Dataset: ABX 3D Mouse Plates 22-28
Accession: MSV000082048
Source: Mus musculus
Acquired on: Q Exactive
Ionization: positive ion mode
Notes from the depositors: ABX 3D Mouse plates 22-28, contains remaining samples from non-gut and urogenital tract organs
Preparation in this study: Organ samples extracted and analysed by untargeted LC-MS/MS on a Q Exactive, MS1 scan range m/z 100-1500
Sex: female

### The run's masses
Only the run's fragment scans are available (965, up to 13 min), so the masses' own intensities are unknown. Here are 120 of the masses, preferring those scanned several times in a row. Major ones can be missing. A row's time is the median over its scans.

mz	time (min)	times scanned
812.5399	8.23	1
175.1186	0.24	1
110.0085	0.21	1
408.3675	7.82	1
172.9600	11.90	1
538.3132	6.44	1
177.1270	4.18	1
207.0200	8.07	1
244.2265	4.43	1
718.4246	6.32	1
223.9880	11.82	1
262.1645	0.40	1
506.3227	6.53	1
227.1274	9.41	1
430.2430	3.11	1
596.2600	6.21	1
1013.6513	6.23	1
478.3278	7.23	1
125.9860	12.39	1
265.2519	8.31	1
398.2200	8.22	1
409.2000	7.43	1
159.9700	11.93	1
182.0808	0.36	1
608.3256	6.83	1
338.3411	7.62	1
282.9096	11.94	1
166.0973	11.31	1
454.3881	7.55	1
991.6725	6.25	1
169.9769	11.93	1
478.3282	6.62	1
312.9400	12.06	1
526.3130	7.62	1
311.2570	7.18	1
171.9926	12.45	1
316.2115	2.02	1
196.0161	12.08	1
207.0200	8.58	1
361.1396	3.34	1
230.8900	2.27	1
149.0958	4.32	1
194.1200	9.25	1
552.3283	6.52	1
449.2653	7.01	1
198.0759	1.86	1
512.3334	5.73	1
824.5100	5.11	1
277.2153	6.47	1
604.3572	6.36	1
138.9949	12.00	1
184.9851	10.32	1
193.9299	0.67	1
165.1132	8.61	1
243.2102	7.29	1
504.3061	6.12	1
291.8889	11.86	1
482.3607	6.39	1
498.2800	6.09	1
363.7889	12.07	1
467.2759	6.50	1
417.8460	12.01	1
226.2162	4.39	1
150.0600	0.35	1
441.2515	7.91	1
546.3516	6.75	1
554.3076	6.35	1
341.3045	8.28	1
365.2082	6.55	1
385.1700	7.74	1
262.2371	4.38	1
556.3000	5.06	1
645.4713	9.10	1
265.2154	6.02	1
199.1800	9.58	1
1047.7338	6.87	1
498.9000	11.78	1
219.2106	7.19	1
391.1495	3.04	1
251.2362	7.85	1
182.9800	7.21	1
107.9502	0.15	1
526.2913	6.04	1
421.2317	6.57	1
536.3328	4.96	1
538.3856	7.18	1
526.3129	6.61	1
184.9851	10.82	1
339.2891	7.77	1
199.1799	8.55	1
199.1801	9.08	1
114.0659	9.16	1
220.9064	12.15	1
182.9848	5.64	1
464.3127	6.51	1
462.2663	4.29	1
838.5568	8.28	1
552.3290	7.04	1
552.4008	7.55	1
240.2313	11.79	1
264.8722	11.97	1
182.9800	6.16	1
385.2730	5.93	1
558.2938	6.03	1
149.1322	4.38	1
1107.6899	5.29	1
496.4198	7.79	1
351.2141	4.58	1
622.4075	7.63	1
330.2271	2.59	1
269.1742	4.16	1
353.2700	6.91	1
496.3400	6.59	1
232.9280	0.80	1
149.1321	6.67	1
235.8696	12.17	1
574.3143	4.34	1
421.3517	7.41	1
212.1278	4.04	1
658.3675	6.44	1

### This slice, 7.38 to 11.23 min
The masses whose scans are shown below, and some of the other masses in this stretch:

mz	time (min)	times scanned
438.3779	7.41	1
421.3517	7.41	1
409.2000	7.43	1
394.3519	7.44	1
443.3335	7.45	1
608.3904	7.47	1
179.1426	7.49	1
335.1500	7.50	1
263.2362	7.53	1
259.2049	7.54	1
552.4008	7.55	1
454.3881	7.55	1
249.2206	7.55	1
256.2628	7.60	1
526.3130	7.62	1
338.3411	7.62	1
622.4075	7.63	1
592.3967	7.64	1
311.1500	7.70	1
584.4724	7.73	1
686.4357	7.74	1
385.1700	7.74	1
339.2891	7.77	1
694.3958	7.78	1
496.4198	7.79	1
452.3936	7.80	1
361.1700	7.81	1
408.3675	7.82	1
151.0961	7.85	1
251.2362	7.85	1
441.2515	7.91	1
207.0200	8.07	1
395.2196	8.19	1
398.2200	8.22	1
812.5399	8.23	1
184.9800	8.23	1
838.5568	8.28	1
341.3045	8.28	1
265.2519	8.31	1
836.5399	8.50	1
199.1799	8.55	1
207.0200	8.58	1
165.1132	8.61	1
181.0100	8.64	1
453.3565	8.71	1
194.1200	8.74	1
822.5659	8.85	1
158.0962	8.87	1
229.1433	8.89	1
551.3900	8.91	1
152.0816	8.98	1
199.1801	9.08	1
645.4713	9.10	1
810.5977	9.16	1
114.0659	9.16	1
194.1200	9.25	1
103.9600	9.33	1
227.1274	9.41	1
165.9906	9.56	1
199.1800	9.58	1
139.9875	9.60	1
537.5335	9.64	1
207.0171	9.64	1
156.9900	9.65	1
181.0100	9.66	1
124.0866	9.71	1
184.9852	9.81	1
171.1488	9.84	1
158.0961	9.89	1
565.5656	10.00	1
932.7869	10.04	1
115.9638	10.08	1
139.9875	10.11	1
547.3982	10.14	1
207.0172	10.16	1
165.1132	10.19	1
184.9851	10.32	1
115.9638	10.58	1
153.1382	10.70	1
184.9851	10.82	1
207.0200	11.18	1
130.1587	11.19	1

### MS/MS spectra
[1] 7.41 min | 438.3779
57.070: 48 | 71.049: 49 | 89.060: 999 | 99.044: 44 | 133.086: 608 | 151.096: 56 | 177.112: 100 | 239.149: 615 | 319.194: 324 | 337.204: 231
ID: Likely formula C23H48O6 ([M+NH4]+, ion C23H52NO6+). Class: Organooxygen compounds.
Ranked candidates for C23H48O6 [M+NH4]+: 2-[2-[2-[2-(2-tridecoxyethoxy)ethoxy]ethoxy]ethoxy]ethanol, CCCCCCCCCCCCCOCCOCCOCCOCCOCCO, p=0.14; CCCCCCCCCCCC(C)OCCOCCOCCOCCOCCO (in silico), p=0.09; CCCCCCCC(CCCCC)OCCOCCOCCOCCOCCO, p=0.03; none of these, p=0.74
Peak formulas, by exact mass: 239.149 C10H23O6+; 151.096 C6H15O4+; 99.044 C5H7O2+; 71.049 C4H7O+; 57.070 C4H9+

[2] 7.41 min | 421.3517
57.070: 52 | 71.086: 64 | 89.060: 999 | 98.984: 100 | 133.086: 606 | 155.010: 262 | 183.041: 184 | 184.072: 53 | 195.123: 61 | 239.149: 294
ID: Comes out with scan 1, and together they fit one molecule, C23H48O6, as [M+NH4]+ there and [M+H]+ here. That would make the ion C23H49O6+.
Ranked candidates for C23H48O6 [M+H]+: 2-[2-[2-[2-(2-tridecoxyethoxy)ethoxy]ethoxy]ethoxy]ethanol, CCCCCCCCCCCCCOCCOCCOCCOCCOCCO, p=0.12; CCCCCCCCCCCC(C)OCCOCCOCCOCCOCCO (in silico), p=0.03; none of these, p=0.85
Peak formulas, by exact mass: 239.149 C10H23O6+; 195.123 C8H19O5+; 71.086 C5H11+; 57.070 C4H9+

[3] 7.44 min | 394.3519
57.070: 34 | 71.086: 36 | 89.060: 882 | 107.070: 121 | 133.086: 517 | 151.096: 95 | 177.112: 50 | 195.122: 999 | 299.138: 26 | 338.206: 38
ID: Likely formula C21H44O5 ([M+NH4]+, ion C21H48NO5+). Class: Organooxygen compounds.
Ranked candidates for C21H44O5 [M+NH4]+: 2-[2-[2-(2-tridecoxyethoxy)ethoxy]ethoxy]ethanol, CCCCCCCCCCCCCOCCOCCOCCOCCO, p=0.13; 2-[2-[2-(2-tridecan-7-yloxyethoxy)ethoxy]ethoxy]ethanol, CCCCCCC(CCCCCC)OCCOCCOCCOCCO, p=0.06; CCCCCCCCCCCC(C)OCCOCCOCCOCCO (in silico), p=0.04; none of these, p=0.77
Peak formulas, by exact mass: 195.122 C8H19O5+; 151.096 C6H15O4+; 107.070 C4H11O3+

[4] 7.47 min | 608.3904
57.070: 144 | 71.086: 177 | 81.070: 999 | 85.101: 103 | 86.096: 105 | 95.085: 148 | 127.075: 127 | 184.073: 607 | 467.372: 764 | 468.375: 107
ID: The ion is C30H59NO9P+. Class: Glycerophospholipids.
Peak formulas, by exact mass: 467.372 C28H51O5+; 184.073 C5H15NO4P+; 127.075 C7H11O2+; 95.085 C7H11+; 86.096 C5H12N+; 85.101 C6H13+; 81.070 C6H9+; 71.086 C5H11+; 57.070 C4H9+

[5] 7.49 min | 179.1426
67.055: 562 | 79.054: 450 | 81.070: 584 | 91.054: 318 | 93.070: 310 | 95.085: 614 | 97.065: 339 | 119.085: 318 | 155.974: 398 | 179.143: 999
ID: The ion is C12H19O+.
Peak formulas, by exact mass: 179.143 C12H19O+ (precursor); 119.085 C9H11+ loss of C3H8O; 97.065 C6H9O+ loss of C6H10; 95.085 C7H11+ loss of C5H8O; 93.070 C7H9+ loss of C5H10O; 91.054 C7H7+ loss of C5H12O; 81.070 C6H9+ loss of C6H10O; 79.054 C6H7+; 67.055 C5H7+

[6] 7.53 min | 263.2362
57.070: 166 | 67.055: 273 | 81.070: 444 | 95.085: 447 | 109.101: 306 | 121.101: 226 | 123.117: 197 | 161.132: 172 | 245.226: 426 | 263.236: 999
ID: The ion is C18H31O+. Class: Fatty Acyls. Possibly formed in the source.
Peak formulas, by exact mass: 263.236 C18H31O+ (precursor); 245.226 C18H29+ loss of H2O; 161.132 C12H17+; 123.117 C9H15+; 121.101 C9H13+; 109.101 C8H13+; 95.085 C7H11+; 81.070 C6H9+; 67.055 C5H7+; 57.070 C4H9+

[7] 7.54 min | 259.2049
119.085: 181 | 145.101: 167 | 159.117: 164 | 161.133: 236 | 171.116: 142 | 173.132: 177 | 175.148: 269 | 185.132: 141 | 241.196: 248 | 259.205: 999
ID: The ion is C18H27O+.
Peak formulas, by exact mass: 259.205 C18H27O+ (precursor); 241.196 C18H25+ loss of H2O; 185.132 C14H17+ loss of C4H10O; 175.148 C13H19+ loss of C5H8O; 173.132 C13H17+ loss of C5H10O; 171.116 C13H15+ loss of C5H12O; 161.133 C12H17+ loss of C6H10O; 159.117 C12H15+; 145.101 C11H13+; 119.085 C9H11+

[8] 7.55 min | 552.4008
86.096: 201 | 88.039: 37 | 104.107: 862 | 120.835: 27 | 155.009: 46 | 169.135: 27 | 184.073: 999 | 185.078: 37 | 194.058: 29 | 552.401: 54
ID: LPC 20:0, C28H58NO7P, [M+H]+; lysophosphatidylcholine by its class-specific fragments. The spectrum gives chain length, not branching or attachment site.
Peak formulas, by exact mass: 552.401 C28H59NO7P+ (precursor); 184.073 C5H15NO4P+; 155.009 C3H8O5P+; 104.107 C5H14NO+; 86.096 C5H12N+

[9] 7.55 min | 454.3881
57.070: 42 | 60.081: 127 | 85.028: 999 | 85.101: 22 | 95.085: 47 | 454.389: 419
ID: The ion is C27H52NO4+. Class: Fatty Acyls.
Peak formulas, by exact mass: 454.389 C27H52NO4+ (precursor); 95.085 C7H11+; 85.028 C4H5O2+; 60.081 C3H10N+; 57.070 C4H9+

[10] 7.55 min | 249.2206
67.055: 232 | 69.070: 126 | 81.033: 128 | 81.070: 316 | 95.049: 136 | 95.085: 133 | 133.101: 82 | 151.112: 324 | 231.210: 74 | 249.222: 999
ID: The ion is C17H29O+.
Peak formulas, by exact mass: 249.222 C17H29O+ (precursor); 231.210 C17H27+ loss of H2O; 151.112 C10H15O+ loss of C7H14; 133.101 C10H13+; 95.085 C7H11+; 95.049 C6H7O+; 81.070 C6H9+; 81.033 C5H5O+; 69.070 C5H9+; 67.055 C5H7+

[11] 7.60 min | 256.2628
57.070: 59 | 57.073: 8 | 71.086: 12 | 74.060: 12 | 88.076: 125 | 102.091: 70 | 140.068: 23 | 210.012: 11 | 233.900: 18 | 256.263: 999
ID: [M+H]+ of C16H33NO: Palmitamide, CCCCCCCCCCCCCCCC(N)=O, or an isomer much like it. Class: Fatty Acyls.
Peak formulas, by exact mass: 256.263 C16H34NO+ (precursor); 102.091 C5H12NO+; 88.076 C4H10NO+; 74.060 C3H8NO+; 71.086 C5H11+; 57.070 C4H9+

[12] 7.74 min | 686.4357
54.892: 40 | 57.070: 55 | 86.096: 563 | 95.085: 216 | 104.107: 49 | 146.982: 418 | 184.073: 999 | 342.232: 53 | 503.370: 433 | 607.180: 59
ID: The ion is C34H66NNaO9P+. Class: Glycerophospholipids.
Peak formulas, by exact mass: 503.370 C29H52NaO5+; 146.982 C2H5NaO4P+; 104.107 C5H14NO+; 95.085 C7H11+; 86.096 C5H12N+; 57.070 C4H9+

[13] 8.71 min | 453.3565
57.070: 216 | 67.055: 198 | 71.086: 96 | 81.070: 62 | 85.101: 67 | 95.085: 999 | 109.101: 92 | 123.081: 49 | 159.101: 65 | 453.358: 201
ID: Ion formula probably C27H49O5+.
Peak formulas, by exact mass: 453.358 C27H49O5+ (precursor); 159.101 C8H15O3+; 123.081 C8H11O+; 109.101 C8H13+; 95.085 C7H11+; 85.101 C6H13+; 81.070 C6H9+; 71.086 C5H11+; 67.055 C5H7+; 57.070 C4H9+

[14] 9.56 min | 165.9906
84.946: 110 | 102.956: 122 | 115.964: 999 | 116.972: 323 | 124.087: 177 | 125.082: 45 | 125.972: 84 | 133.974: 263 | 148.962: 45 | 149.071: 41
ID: Likely inorganic or metal-containing ion.

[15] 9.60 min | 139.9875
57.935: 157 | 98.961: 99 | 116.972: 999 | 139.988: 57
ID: Likely inorganic or metal-containing ion.

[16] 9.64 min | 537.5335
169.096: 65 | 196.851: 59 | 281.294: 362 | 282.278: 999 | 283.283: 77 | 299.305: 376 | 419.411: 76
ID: Tentatively N-[2-(hexadecanoylamino)ethyl]hexadecanamide, CCCCCCCCCCCCCCCC(=O)NCCNC(=O)CCCCCCCCCCCCCCC or a related isomer (C34H68N2O2, [M+H]+). Class: Fatty Acyls.
Peak formulas, by exact mass: 299.305 C18H39N2O+; 282.278 C18H36NO+; 281.294 C18H37N2+

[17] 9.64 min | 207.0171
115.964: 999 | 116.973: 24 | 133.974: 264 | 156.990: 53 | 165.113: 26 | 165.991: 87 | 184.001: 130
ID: Likely inorganic or metal-containing ion. This scan alone may not settle the call.

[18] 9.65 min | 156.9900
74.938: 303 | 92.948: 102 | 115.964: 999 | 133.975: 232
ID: Likely inorganic or metal-containing ion.

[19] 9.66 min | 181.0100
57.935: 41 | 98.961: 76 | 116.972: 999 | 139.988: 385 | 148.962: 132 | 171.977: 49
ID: Likely inorganic or metal-containing ion.

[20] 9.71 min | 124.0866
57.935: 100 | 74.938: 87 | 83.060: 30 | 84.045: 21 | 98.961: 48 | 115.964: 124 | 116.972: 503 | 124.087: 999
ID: Likely inorganic or metal-containing ion.

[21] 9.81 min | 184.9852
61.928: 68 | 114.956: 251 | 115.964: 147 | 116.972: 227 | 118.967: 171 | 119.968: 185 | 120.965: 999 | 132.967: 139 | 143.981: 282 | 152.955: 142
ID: Likely inorganic or metal-containing ion.

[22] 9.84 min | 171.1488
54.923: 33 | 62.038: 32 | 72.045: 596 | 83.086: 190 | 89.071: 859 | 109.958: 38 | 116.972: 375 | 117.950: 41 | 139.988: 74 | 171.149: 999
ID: [M+H]+ of C9H18N2O; best candidate, uncertain: 3-Cyclohexyl-1,1-dimethylurea, CN(C)C(=O)NC1CCCCC1.
Ranked candidates for C9H18N2O [M+H]+: 3-Cyclohexyl-1,1-dimethylurea, CN(C)C(=O)NC1CCCCC1, p=0.57; none of these, p=0.43
Peak formulas, by exact mass: 171.149 C9H19N2O+ (precursor); 89.071 C3H9N2O+ loss of C6H10; 83.086 C6H11+ loss of C3H8N2O; 72.045 C3H6NO+ loss of C6H13N

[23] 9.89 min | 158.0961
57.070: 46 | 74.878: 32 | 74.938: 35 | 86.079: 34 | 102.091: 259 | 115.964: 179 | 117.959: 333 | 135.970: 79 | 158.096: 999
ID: Likely inorganic or metal-containing ion.

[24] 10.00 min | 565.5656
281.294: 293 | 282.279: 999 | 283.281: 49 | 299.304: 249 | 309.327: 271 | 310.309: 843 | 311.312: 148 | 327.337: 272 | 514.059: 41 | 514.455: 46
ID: Likely N-[2-(hexadecanoylamino)ethyl]octadecanamide, CCCCCCCCCCCCCCCCCC(=O)NCCNC(=O)CCCCCCCCCCCCCCC or a close isomer (C36H72N2O2, [M+H]+). Class: Fatty Acyls.
Peak formulas, by exact mass: 327.337 C20H43N2O+; 310.309 C20H40NO+; 309.327 C20H41N2+; 282.279 C18H36NO+; 281.294 C18H37N2+

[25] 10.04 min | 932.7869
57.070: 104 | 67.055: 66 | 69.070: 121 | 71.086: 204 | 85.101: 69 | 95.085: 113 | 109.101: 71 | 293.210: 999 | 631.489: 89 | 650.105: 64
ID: Ion formula probably C57H106NO8+.
Peak formulas, by exact mass: 293.210 C18H29O3+; 109.101 C8H13+; 95.085 C7H11+; 85.101 C6H13+; 71.086 C5H11+; 69.070 C5H9+; 67.055 C5H7+; 57.070 C4H9+

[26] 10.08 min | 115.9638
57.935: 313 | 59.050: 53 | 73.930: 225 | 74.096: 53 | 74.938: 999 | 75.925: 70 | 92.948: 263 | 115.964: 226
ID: Likely inorganic or metal-containing ion.

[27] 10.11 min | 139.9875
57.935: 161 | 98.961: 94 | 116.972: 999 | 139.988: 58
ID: Likely inorganic or metal-containing ion.

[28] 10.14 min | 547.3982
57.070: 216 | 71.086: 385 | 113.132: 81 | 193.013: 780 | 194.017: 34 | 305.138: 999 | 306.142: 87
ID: Likely formula C33H54O6 ([M+H]+, ion C33H55O6+). Class: Benzene and substituted derivatives.
Peak formulas, by exact mass: 305.138 C17H21O5+; 193.013 C9H5O5+; 113.132 C8H17+; 71.086 C5H11+; 57.070 C4H9+

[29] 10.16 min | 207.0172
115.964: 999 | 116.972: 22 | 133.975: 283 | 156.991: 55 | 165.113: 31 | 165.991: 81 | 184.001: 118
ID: Likely inorganic or metal-containing ion. This scan alone may not settle the call.

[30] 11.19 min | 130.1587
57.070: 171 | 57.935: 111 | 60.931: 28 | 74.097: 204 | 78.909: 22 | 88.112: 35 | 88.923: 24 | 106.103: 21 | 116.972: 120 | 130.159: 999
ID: The ion is C8H20N+. Class: Organonitrogen compounds.
Peak formulas, by exact mass: 130.159 C8H20N+ (precursor); 88.112 C5H14N+ loss of C3H6; 74.097 C4H12N+ loss of C4H8; 57.070 C4H9+ loss of C4H11N

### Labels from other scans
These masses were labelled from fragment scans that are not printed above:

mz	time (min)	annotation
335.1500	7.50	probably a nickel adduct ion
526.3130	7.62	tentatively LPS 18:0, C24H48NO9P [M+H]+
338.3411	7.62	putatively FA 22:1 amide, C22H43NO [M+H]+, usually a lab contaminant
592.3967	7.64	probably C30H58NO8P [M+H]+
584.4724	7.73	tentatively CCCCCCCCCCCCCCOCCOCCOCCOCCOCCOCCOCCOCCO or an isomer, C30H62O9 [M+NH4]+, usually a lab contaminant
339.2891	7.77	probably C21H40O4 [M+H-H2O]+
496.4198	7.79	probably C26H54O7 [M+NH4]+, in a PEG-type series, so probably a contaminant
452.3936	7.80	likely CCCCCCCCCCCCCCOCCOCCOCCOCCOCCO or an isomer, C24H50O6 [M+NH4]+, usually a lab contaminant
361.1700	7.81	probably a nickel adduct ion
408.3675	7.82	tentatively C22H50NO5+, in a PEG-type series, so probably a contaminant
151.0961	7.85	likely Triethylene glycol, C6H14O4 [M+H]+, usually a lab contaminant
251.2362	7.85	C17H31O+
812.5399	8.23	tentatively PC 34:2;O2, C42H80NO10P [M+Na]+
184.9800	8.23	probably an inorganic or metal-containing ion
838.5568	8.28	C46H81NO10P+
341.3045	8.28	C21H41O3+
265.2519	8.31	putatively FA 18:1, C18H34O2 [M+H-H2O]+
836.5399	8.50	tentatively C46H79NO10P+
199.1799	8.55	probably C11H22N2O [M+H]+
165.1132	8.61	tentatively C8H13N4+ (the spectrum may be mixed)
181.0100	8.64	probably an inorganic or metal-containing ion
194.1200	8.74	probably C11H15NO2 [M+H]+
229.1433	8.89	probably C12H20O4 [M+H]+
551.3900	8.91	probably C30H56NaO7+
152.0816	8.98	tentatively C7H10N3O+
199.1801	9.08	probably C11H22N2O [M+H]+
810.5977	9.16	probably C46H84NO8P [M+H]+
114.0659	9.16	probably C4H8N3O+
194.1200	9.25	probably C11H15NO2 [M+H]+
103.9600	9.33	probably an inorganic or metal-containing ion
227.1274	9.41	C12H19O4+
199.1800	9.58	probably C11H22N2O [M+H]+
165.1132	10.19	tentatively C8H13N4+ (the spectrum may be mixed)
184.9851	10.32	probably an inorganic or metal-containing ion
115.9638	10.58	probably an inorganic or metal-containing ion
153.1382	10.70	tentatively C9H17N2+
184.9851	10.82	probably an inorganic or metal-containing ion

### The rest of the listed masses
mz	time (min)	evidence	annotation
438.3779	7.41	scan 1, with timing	probably [M+NH4]+ of the molecule that gives 421.3517 (C23H48O6)
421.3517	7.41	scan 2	probably C23H48O6 [M+H]+
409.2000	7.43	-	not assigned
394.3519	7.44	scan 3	probably C21H44O5 [M+NH4]+
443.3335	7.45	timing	probably [M+Na]+ of the molecule that gives 421.3517 (C23H48O6)
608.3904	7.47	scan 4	C30H59NO9P+
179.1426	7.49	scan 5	C12H19O+
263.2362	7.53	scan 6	C18H31O+
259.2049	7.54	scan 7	C18H27O+
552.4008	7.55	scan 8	LPC 20:0, C28H58NO7P [M+H]+
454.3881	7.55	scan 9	C27H52NO4+
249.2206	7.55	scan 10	C17H29O+
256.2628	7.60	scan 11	Palmitamide or an isomer, C16H33NO [M+H]+, usually a lab contaminant
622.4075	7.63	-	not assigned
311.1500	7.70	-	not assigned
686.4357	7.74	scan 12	C34H66NNaO9P+
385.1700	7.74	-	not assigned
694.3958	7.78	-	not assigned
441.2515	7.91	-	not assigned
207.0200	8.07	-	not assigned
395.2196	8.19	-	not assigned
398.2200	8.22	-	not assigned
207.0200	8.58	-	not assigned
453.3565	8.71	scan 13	tentatively C27H49O5+
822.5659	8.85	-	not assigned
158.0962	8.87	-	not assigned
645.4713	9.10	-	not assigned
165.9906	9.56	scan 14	probably an inorganic or metal-containing ion
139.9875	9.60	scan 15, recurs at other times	probably an inorganic or metal-containing ion (perhaps background, or a peak's tail)
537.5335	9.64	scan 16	tentatively N-[2-(hexadecanoylamino)ethyl]hexadecanamide or an isomer, C34H68N2O2 [M+H]+, usually a lab contaminant
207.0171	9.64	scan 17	probably an inorganic or metal-containing ion
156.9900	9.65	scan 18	probably an inorganic or metal-containing ion
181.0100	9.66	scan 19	probably an inorganic or metal-containing ion
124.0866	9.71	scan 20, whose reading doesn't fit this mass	not assigned
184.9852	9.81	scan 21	probably an inorganic or metal-containing ion
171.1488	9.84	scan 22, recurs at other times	tentatively 3-Cyclohexyl-1,1-dimethylurea, C9H18N2O [M+H]+ (perhaps background, or a peak's tail)
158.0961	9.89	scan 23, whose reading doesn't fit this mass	not assigned
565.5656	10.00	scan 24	likely N-[2-(hexadecanoylamino)ethyl]octadecanamide or an isomer, C36H72N2O2 [M+H]+, usually a lab contaminant
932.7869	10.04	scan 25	tentatively C57H106NO8+
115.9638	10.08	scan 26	probably an inorganic or metal-containing ion
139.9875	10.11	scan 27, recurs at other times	probably an inorganic or metal-containing ion (perhaps background, or a peak's tail)
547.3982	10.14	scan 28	probably C33H54O6 [M+H]+
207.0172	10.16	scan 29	probably an inorganic or metal-containing ion
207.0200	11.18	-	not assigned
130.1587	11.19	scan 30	C8H20N+

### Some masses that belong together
- At 7.41 min, 3 masses probably come from one molecule, C23H48O6: 421.3517 [M+H]+, 443.3335 [M+Na]+ and 438.3779 [M+NH4]+.